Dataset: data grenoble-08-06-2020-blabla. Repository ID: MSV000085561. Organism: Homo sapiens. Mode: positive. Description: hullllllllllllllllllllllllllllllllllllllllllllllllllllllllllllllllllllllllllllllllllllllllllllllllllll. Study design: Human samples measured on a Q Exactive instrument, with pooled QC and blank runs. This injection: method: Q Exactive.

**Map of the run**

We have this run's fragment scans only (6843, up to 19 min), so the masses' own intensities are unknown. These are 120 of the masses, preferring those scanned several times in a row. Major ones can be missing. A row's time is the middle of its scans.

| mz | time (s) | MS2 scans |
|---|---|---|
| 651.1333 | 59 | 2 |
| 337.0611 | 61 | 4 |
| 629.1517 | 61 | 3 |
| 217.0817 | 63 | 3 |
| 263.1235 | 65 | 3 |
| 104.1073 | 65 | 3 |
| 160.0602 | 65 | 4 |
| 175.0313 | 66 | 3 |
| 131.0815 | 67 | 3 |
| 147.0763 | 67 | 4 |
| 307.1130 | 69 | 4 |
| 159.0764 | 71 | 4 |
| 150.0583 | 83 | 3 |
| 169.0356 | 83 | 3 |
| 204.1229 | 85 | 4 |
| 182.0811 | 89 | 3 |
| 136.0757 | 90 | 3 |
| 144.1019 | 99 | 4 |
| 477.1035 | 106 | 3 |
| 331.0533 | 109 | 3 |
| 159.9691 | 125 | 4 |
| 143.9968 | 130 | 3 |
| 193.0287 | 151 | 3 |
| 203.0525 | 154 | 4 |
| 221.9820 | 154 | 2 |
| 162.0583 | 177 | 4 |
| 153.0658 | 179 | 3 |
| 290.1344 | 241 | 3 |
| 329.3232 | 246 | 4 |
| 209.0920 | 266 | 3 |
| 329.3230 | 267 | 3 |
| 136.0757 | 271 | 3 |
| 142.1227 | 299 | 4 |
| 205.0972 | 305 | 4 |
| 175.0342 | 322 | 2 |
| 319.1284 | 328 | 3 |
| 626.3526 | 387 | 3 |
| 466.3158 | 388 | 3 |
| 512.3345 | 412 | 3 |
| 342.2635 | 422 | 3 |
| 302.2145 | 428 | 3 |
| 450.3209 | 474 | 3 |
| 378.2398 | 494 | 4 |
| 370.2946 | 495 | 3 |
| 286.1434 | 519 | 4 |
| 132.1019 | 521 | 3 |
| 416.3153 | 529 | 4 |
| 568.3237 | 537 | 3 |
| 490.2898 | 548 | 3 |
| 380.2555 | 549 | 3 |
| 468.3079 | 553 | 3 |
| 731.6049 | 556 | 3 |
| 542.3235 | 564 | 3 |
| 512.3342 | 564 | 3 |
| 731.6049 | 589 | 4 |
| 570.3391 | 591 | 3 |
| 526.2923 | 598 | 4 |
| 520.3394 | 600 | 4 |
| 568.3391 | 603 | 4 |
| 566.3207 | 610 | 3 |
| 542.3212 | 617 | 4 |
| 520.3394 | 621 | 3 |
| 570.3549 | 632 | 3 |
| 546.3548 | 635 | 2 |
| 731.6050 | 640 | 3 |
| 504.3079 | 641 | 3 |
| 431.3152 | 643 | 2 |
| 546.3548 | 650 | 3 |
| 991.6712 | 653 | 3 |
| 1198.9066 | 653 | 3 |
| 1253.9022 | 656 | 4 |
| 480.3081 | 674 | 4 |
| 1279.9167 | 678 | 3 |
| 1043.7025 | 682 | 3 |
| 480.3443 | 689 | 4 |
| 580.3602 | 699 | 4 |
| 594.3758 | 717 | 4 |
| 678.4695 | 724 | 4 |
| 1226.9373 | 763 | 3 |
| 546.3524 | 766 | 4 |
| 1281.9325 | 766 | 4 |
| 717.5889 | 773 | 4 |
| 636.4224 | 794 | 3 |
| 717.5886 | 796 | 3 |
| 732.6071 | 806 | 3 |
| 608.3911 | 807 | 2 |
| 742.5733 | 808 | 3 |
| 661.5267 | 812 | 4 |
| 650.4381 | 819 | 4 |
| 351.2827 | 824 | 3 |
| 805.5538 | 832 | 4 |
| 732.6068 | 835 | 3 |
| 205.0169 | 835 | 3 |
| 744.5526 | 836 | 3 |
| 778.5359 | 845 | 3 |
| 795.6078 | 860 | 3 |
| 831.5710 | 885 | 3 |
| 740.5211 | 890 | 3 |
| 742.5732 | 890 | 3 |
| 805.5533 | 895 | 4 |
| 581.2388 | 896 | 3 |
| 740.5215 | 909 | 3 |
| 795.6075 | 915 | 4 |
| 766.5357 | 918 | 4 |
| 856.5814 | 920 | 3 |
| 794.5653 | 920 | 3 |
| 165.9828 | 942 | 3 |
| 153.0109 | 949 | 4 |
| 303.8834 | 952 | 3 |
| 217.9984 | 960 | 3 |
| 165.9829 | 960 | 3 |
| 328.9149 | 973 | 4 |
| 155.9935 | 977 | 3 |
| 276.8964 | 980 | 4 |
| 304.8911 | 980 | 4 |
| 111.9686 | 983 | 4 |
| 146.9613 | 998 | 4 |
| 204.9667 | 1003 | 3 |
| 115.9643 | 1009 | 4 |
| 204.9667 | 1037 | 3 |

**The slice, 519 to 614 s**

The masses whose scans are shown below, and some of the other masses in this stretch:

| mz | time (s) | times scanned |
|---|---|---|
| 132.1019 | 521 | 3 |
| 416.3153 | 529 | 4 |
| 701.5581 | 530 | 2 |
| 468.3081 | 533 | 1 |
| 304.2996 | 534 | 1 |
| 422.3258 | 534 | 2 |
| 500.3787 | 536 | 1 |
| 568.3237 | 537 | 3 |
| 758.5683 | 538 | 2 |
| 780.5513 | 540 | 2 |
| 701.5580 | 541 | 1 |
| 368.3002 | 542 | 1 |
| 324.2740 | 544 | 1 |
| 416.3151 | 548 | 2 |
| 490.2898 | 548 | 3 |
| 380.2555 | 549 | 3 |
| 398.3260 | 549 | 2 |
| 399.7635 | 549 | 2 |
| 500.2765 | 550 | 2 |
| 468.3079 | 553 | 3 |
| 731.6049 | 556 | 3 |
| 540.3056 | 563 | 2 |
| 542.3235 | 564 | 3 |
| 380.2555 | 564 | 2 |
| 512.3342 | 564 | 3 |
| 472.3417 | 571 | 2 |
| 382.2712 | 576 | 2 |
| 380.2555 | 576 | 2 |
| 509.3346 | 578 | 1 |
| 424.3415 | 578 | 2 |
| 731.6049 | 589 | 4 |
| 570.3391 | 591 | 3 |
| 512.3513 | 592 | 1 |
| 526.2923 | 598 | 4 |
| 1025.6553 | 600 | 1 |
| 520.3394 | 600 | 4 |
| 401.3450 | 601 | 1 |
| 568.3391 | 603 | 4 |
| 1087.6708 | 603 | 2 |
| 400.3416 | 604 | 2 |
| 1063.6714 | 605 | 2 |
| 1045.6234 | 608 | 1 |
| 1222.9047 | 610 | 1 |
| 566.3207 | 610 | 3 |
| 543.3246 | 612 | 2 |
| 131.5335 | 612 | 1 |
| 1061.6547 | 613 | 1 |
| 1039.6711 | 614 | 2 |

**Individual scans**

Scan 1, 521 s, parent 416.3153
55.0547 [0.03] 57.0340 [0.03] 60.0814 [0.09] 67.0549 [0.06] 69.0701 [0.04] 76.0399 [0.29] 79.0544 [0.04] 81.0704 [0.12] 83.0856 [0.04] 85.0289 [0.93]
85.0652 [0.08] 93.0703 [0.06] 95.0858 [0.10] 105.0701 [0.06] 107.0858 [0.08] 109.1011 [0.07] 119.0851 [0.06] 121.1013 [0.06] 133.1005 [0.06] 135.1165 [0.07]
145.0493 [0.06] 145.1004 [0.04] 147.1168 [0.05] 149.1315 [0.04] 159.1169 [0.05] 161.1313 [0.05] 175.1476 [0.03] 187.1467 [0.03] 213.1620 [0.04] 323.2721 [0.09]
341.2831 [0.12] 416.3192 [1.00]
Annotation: The ion is C26H42NO3+. Likely class: Steroids and steroid derivatives.
Fragment ions:
  60.0814 = C3H10N+
  67.0549 = C5H7+
  69.0701 = C5H9+
  76.0399 = C2H6NO2+
  81.0704 = C6H9+
  83.0856 = C6H11+
  85.0289 = C4H5O2+
  85.0652 = C5H9O+
  93.0703 = C7H9+
  95.0858 = C7H11+
  105.0701 = C8H9+
  107.0858 = C8H11+
  109.1011 = C8H13+
  119.0851 = C9H11+
  121.1013 = C9H13+
  135.1165 = C10H15+
  147.1168 = C11H15+
  159.1169 = C12H15+
  416.3192 = C26H42NO3+ precursor

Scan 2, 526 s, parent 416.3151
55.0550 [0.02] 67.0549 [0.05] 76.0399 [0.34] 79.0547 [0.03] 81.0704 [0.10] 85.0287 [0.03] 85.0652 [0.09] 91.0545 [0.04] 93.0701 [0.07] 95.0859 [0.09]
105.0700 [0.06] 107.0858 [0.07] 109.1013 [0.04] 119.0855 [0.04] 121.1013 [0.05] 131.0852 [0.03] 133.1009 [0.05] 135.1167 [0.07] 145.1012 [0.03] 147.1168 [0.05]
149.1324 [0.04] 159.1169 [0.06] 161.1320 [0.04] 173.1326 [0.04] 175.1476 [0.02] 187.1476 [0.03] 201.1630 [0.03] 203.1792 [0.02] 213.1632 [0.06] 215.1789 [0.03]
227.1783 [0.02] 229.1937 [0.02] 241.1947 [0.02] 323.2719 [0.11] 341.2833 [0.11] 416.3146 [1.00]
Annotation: [M+H-H2O]+, C26H43NO4, CC(CCC(=O)NCC(=O)O)C1CCC2C3CCC4CC(O)CCC4(C)C3CCC12C, Glycolithocholic acid [level 2].
Fragment ions:
  55.0550 = C4H7+
  67.0549 = C5H7+
  76.0399 = C2H6NO2+
  79.0547 = C6H7+
  81.0704 = C6H9+
  85.0652 = C5H9O+
  91.0545 = C7H7+
  93.0701 = C7H9+
  95.0859 = C7H11+
  105.0700 = C8H9+
  107.0858 = C8H11+
  109.1013 = C8H13+
  119.0855 = C9H11+
  121.1013 = C9H13+
  131.0852 = C10H11+
  133.1009 = C10H13+
  135.1167 = C10H15+
  145.1012 = C11H13+
  147.1168 = C11H15+
  149.1324 = C11H17+
  159.1169 = C12H15+
  161.1320 = C12H17+
  416.3146 = C26H42NO3+ precursor

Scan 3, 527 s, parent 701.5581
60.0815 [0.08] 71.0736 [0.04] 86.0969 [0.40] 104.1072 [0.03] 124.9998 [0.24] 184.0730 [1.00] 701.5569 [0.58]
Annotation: Fragments are those of a sphingomyelin. Mass fits SM 34:2;O2, C39H77N2O6P, as [M+H]+. Only the total of carbons and double bonds is known.
Fragment ions:
  60.0815 = C3H10N+
  86.0969 = C5H12N+
  124.9998 = C2H6O4P+
  184.0730 = C5H15NO4P+
  701.5569 = C39H78N2O6P+ precursor

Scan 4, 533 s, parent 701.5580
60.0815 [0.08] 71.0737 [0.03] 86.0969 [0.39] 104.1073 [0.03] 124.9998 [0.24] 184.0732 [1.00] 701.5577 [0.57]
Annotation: Fragments are those of a sphingomyelin. Mass fits SM 34:2;O2, C39H77N2O6P, as [M+H]+. Sum composition; the individual chains are not resolved.
Fragment ions:
  60.0815 = C3H10N+
  86.0969 = C5H12N+
  124.9998 = C2H6O4P+
  184.0732 = C5H15NO4P+
  701.5577 = C39H78N2O6P+ precursor

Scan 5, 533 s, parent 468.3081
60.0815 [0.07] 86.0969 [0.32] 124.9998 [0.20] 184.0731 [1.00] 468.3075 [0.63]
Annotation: lysophosphatidylcholine; LPC 14:0; C22H46NO7P; [M+H]+.
Fragment ions:
  60.0815 = C3H10N+
  86.0969 = C5H12N+
  124.9998 = C2H6O4P+
  184.0731 = C5H15NO4P+
  468.3075 = C22H47NO7P+ precursor

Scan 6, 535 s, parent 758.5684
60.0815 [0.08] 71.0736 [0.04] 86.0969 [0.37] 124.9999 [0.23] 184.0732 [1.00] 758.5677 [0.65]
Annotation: Lipid: PC 34:2 (C42H80NO8P, [M+H]+). Only the total of carbons and double bonds is known.
Fragment ions:
  60.0815 = C3H10N+
  86.0969 = C5H12N+
  124.9999 = C2H6O4P+
  184.0732 = C5H15NO4P+
  758.5677 = C42H81NO8P+ precursor

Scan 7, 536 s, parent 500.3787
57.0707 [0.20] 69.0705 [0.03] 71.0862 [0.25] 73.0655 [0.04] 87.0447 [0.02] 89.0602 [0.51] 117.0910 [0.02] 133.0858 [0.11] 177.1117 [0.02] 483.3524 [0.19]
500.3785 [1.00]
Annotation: Tentatively CCCCCCCCOCCOCCOCCOCCOCCOCCOCCOCCO (C24H50O9, [M+NH4]+). Likely class: Organooxygen compounds.
Fragment ions:
  57.0707 = C4H9+
  69.0705 = C5H9+
  71.0862 = C5H11+
  73.0655 = C4H9O+
  87.0447 = C4H7O2+
  89.0602 = C4H9O2+
  133.0858 = C6H13O3+
  500.3785 = C24H54NO9+ precursor
Candidates for C24H50O9 [M+NH4]+, with the chance of each:
  CCCCCCCCOCCOCCOCCOCCOCCOCCOCCOCCO, p=64%
  something else, p=36%

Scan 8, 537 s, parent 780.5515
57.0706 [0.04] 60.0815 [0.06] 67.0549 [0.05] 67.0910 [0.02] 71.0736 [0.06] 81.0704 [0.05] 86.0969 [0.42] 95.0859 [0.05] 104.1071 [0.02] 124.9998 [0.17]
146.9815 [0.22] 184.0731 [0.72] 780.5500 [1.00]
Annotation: The ion is C42H80NNaO8P+. Another ion of the same compound would help confirm this.
Fragment ions:
  57.0706 = C4H9+
  60.0815 = C3H10N+
  67.0549 = C5H7+
  81.0704 = C6H9+
  86.0969 = C5H12N+
  95.0859 = C7H11+
  146.9815 = C2H5NaO4P+
  780.5500 = C42H80NNaO8P+ precursor

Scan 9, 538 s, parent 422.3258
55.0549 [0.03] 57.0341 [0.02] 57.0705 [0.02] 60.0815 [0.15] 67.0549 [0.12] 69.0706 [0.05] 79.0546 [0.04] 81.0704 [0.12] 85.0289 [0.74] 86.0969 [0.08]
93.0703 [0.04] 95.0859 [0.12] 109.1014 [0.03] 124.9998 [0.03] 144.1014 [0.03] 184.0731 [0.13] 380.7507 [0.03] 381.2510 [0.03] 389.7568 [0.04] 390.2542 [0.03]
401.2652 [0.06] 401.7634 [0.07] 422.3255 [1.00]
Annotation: The ion is C25H44NO4+. Likely class: Fatty Acyls.
Fragment ions:
  55.0549 = C4H7+
  60.0815 = C3H10N+
  67.0549 = C5H7+
  69.0706 = C5H9+
  79.0546 = C6H7+
  81.0704 = C6H9+
  85.0289 = C4H5O2+
  86.0969 = C5H12N+
  93.0703 = C7H9+
  95.0859 = C7H11+
  109.1014 = C8H13+
  144.1014 = C7H14NO2+
  422.3255 = C25H44NO4+ precursor

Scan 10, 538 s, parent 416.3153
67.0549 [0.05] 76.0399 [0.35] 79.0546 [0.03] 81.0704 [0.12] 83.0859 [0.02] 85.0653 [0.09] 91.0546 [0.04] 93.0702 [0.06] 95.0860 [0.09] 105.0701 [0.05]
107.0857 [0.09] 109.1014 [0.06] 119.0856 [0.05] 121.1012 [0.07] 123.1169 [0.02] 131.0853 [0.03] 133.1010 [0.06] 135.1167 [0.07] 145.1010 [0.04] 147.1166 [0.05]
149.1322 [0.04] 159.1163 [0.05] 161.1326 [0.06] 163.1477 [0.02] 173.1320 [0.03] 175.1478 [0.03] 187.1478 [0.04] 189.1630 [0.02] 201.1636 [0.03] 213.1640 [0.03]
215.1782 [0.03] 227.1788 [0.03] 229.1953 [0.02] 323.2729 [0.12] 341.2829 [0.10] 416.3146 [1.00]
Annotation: [M+H-H2O]+, C26H43NO4, CC(CCC(=O)NCC(=O)O)C1CCC2C3CCC4CC(O)CCC4(C)C3CCC12C, Glycolithocholic acid [level 2]. (Lipids and lipid-like molecules / Steroids and steroid derivatives).
Fragment ions:
  67.0549 = C5H7+
  76.0399 = C2H6NO2+
  79.0546 = C6H7+
  81.0704 = C6H9+
  83.0859 = C6H11+
  85.0653 = C5H9O+
  91.0546 = C7H7+
  93.0702 = C7H9+
  95.0860 = C7H11+
  105.0701 = C8H9+
  107.0857 = C8H11+
  109.1014 = C8H13+
  119.0856 = C9H11+
  121.1012 = C9H13+
  131.0853 = C10H11+
  133.1010 = C10H13+
  135.1167 = C10H15+
  145.1010 = C11H13+
  147.1166 = C11H15+
  149.1322 = C11H17+
  159.1163 = C12H15+
  161.1326 = C12H17+
  163.1477 = C12H19+
  187.1478 = C14H19+
  213.1640 = C16H21+
  416.3146 = C26H42NO3+ precursor

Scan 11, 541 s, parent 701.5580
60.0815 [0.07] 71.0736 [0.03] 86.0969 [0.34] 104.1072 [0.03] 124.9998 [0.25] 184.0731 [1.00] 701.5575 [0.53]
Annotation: sphingomyelin; SM 34:2;O2; C39H77N2O6P; [M+H]+.
Fragment ions:
  60.0815 = C3H10N+
  86.0969 = C5H12N+
  124.9998 = C2H6O4P+
  184.0731 = C5H15NO4P+
  701.5575 = C39H78N2O6P+ precursor

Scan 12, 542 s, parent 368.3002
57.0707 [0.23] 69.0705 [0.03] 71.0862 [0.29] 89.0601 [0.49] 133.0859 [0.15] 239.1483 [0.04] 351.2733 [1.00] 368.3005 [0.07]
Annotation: Likely formula C18H38O6 ([M+NH4]+, ion C18H42NO6+).
Fragment ions:
  57.0707 = C4H9+
  71.0862 = C5H11+
  89.0601 = C4H9O2+
  133.0859 = C6H13O3+
  368.3005 = C18H42NO6+ precursor
Candidates for C18H38O6 [M+NH4]+, with the chance of each:
  3,6,9,12,15-Pentaoxatricosan-1-ol, CCCCCCCCOCCOCCOCCOCCOCCO, p=29%
  CCC(C)CCCCOCCOCCOCCOCCOCCO, p=11%
  something else, p=60%

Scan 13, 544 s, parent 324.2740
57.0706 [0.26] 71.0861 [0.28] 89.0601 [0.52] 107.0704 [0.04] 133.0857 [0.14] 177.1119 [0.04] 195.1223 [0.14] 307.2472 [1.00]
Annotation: The ion is C16H38NO5+. Likely class: Organooxygen compounds.
Fragment ions:
  57.0706 = C4H9+
  71.0861 = C5H11+
  89.0601 = C4H9O2+
  133.0857 = C6H13O3+
  177.1119 = C8H17O4+
  195.1223 = C8H19O5+ loss of C8H19N

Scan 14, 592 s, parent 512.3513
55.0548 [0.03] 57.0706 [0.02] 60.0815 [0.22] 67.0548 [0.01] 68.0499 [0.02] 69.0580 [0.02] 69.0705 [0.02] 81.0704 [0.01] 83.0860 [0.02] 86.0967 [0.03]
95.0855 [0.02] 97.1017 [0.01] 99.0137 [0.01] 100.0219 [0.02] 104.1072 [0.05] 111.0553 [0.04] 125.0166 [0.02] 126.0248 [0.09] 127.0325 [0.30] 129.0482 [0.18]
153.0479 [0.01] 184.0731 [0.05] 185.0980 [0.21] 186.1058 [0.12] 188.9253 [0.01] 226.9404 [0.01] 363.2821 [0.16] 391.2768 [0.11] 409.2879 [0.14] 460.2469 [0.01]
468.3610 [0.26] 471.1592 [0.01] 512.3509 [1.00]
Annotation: Likely formula C27H50N3O4S ([M]+, ion C27H50N3O4S+).
Fragment ions:
  55.0548 = C4H7+
  57.0706 = C4H9+
  60.0815 = C3H10N+
  67.0548 = C5H7+
  68.0499 = C4H6N+
  69.0705 = C5H9+
  81.0704 = C6H9+
  83.0860 = C6H11+
  86.0967 = C5H12N+
  95.0855 = C7H11+
  100.0219 = C4H6NS+
  104.1072 = C5H14NO+
  111.0553 = C5H7N2O+
  125.0166 = C5H5N2S+
  126.0248 = C5H6N2S+•
  127.0325 = C5H7N2S+
  129.0482 = C5H9N2S+
  153.0479 = C7H9N2S+
  186.1058 = C8H16N3S+
  512.3509 = C27H50N3O4S+ precursor
Candidates for C27H50N3O4S [M]+, with the chance of each:
  CCCCCCCCCCCCCCCCC(Sc1ncc(CC(C(=O)O)[N+](C)(C)C)[nH]1)C(=O)O (in silico), p=17%
  something else, p=83%

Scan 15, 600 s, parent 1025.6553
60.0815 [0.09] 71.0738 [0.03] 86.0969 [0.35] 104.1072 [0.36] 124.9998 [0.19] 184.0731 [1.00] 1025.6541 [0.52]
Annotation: Low-mass fragments fit 104.1072 C5H14NO+, 86.0969 C5H12N+. Formula: undetermined. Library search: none.

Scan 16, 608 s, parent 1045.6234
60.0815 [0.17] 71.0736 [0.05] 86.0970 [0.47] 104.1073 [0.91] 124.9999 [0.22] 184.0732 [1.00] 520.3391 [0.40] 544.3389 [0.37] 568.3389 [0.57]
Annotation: Low-mass fragments fit 104.1073 C5H14NO+, 86.0970 C5H12N+. Formula: undetermined. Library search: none.

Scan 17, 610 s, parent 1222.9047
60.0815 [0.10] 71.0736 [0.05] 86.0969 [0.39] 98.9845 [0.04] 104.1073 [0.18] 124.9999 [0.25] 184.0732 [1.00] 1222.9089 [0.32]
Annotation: Low-mass fragments fit 104.1073 C5H14NO+, 86.0969 C5H12N+. Formula: undetermined. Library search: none.

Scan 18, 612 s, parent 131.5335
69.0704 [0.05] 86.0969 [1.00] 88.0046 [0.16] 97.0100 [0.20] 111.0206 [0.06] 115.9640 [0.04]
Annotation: Formula: undetermined. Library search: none.

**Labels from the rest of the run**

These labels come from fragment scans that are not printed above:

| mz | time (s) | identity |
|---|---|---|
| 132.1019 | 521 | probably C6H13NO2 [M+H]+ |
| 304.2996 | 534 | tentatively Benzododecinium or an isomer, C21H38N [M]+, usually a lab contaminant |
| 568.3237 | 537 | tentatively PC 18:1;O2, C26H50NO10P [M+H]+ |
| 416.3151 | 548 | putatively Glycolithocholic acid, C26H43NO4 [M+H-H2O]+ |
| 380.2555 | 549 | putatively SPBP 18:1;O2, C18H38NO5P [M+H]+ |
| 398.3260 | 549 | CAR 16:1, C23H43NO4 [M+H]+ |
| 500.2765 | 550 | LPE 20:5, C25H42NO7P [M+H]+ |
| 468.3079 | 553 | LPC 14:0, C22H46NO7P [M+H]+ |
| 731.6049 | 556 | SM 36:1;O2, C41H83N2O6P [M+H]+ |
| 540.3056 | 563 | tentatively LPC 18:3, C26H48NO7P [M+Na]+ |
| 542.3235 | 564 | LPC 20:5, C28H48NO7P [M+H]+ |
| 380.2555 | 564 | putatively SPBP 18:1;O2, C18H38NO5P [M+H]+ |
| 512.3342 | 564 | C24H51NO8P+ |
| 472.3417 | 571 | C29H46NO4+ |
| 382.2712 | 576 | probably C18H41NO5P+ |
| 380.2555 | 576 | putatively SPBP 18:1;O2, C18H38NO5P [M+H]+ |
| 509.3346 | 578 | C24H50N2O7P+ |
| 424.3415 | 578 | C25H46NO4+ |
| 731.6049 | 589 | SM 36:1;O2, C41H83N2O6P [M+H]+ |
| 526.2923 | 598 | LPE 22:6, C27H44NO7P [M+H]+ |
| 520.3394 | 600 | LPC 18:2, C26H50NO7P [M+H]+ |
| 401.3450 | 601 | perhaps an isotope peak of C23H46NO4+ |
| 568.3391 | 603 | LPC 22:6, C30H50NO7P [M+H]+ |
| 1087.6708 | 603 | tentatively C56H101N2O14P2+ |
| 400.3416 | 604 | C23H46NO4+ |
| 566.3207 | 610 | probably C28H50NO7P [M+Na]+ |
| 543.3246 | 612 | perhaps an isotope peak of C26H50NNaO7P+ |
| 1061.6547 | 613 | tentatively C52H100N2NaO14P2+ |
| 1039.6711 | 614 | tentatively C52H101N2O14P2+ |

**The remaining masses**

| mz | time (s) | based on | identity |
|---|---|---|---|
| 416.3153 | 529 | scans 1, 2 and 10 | putatively Glycolithocholic acid, C26H43NO4 [M+H-H2O]+ |
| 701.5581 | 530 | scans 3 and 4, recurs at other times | SM 34:2;O2, C39H77N2O6P [M+H]+ (perhaps background, or a peak's tail) |
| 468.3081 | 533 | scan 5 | LPC 14:0, C22H46NO7P [M+H]+ |
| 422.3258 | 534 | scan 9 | C25H44NO4+ |
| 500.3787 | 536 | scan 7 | tentatively CCCCCCCCOCCOCCOCCOCCOCCOCCOCCOCCO, C24H50O9 [M+NH4]+, usually a lab contaminant |
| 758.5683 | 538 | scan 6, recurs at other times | PC 34:2, C42H80NO8P [M+H]+ (perhaps background, or a peak's tail) |
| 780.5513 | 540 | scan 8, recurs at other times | probably C42H80NNaO8P+ (perhaps background, or a peak's tail) |
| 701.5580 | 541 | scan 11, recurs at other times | SM 34:2;O2, C39H77N2O6P [M+H]+ (perhaps background, or a peak's tail) |
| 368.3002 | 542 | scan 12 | probably C18H38O6 [M+NH4]+, in a PEG-type series, so probably a contaminant |
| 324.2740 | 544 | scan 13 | C16H38NO5+, in a PEG-type series, so probably a contaminant |
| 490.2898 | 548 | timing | probably [M+Na]+ of the molecule that gives 468.3079 (LPC 14:0) |
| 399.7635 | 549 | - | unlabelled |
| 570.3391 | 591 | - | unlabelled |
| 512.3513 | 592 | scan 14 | probably C27H50N3O4S [M]+ |
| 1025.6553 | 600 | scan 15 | unlabelled |
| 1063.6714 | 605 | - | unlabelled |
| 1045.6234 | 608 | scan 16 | unlabelled |
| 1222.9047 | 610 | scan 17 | unlabelled |
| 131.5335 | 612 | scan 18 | unlabelled |

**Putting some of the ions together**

- At 553 s, 2 masses probably come from one molecule, LPC 14:0 (C22H46NO7P): 468.3079 [M+H]+ and 490.2898 [M+Na]+.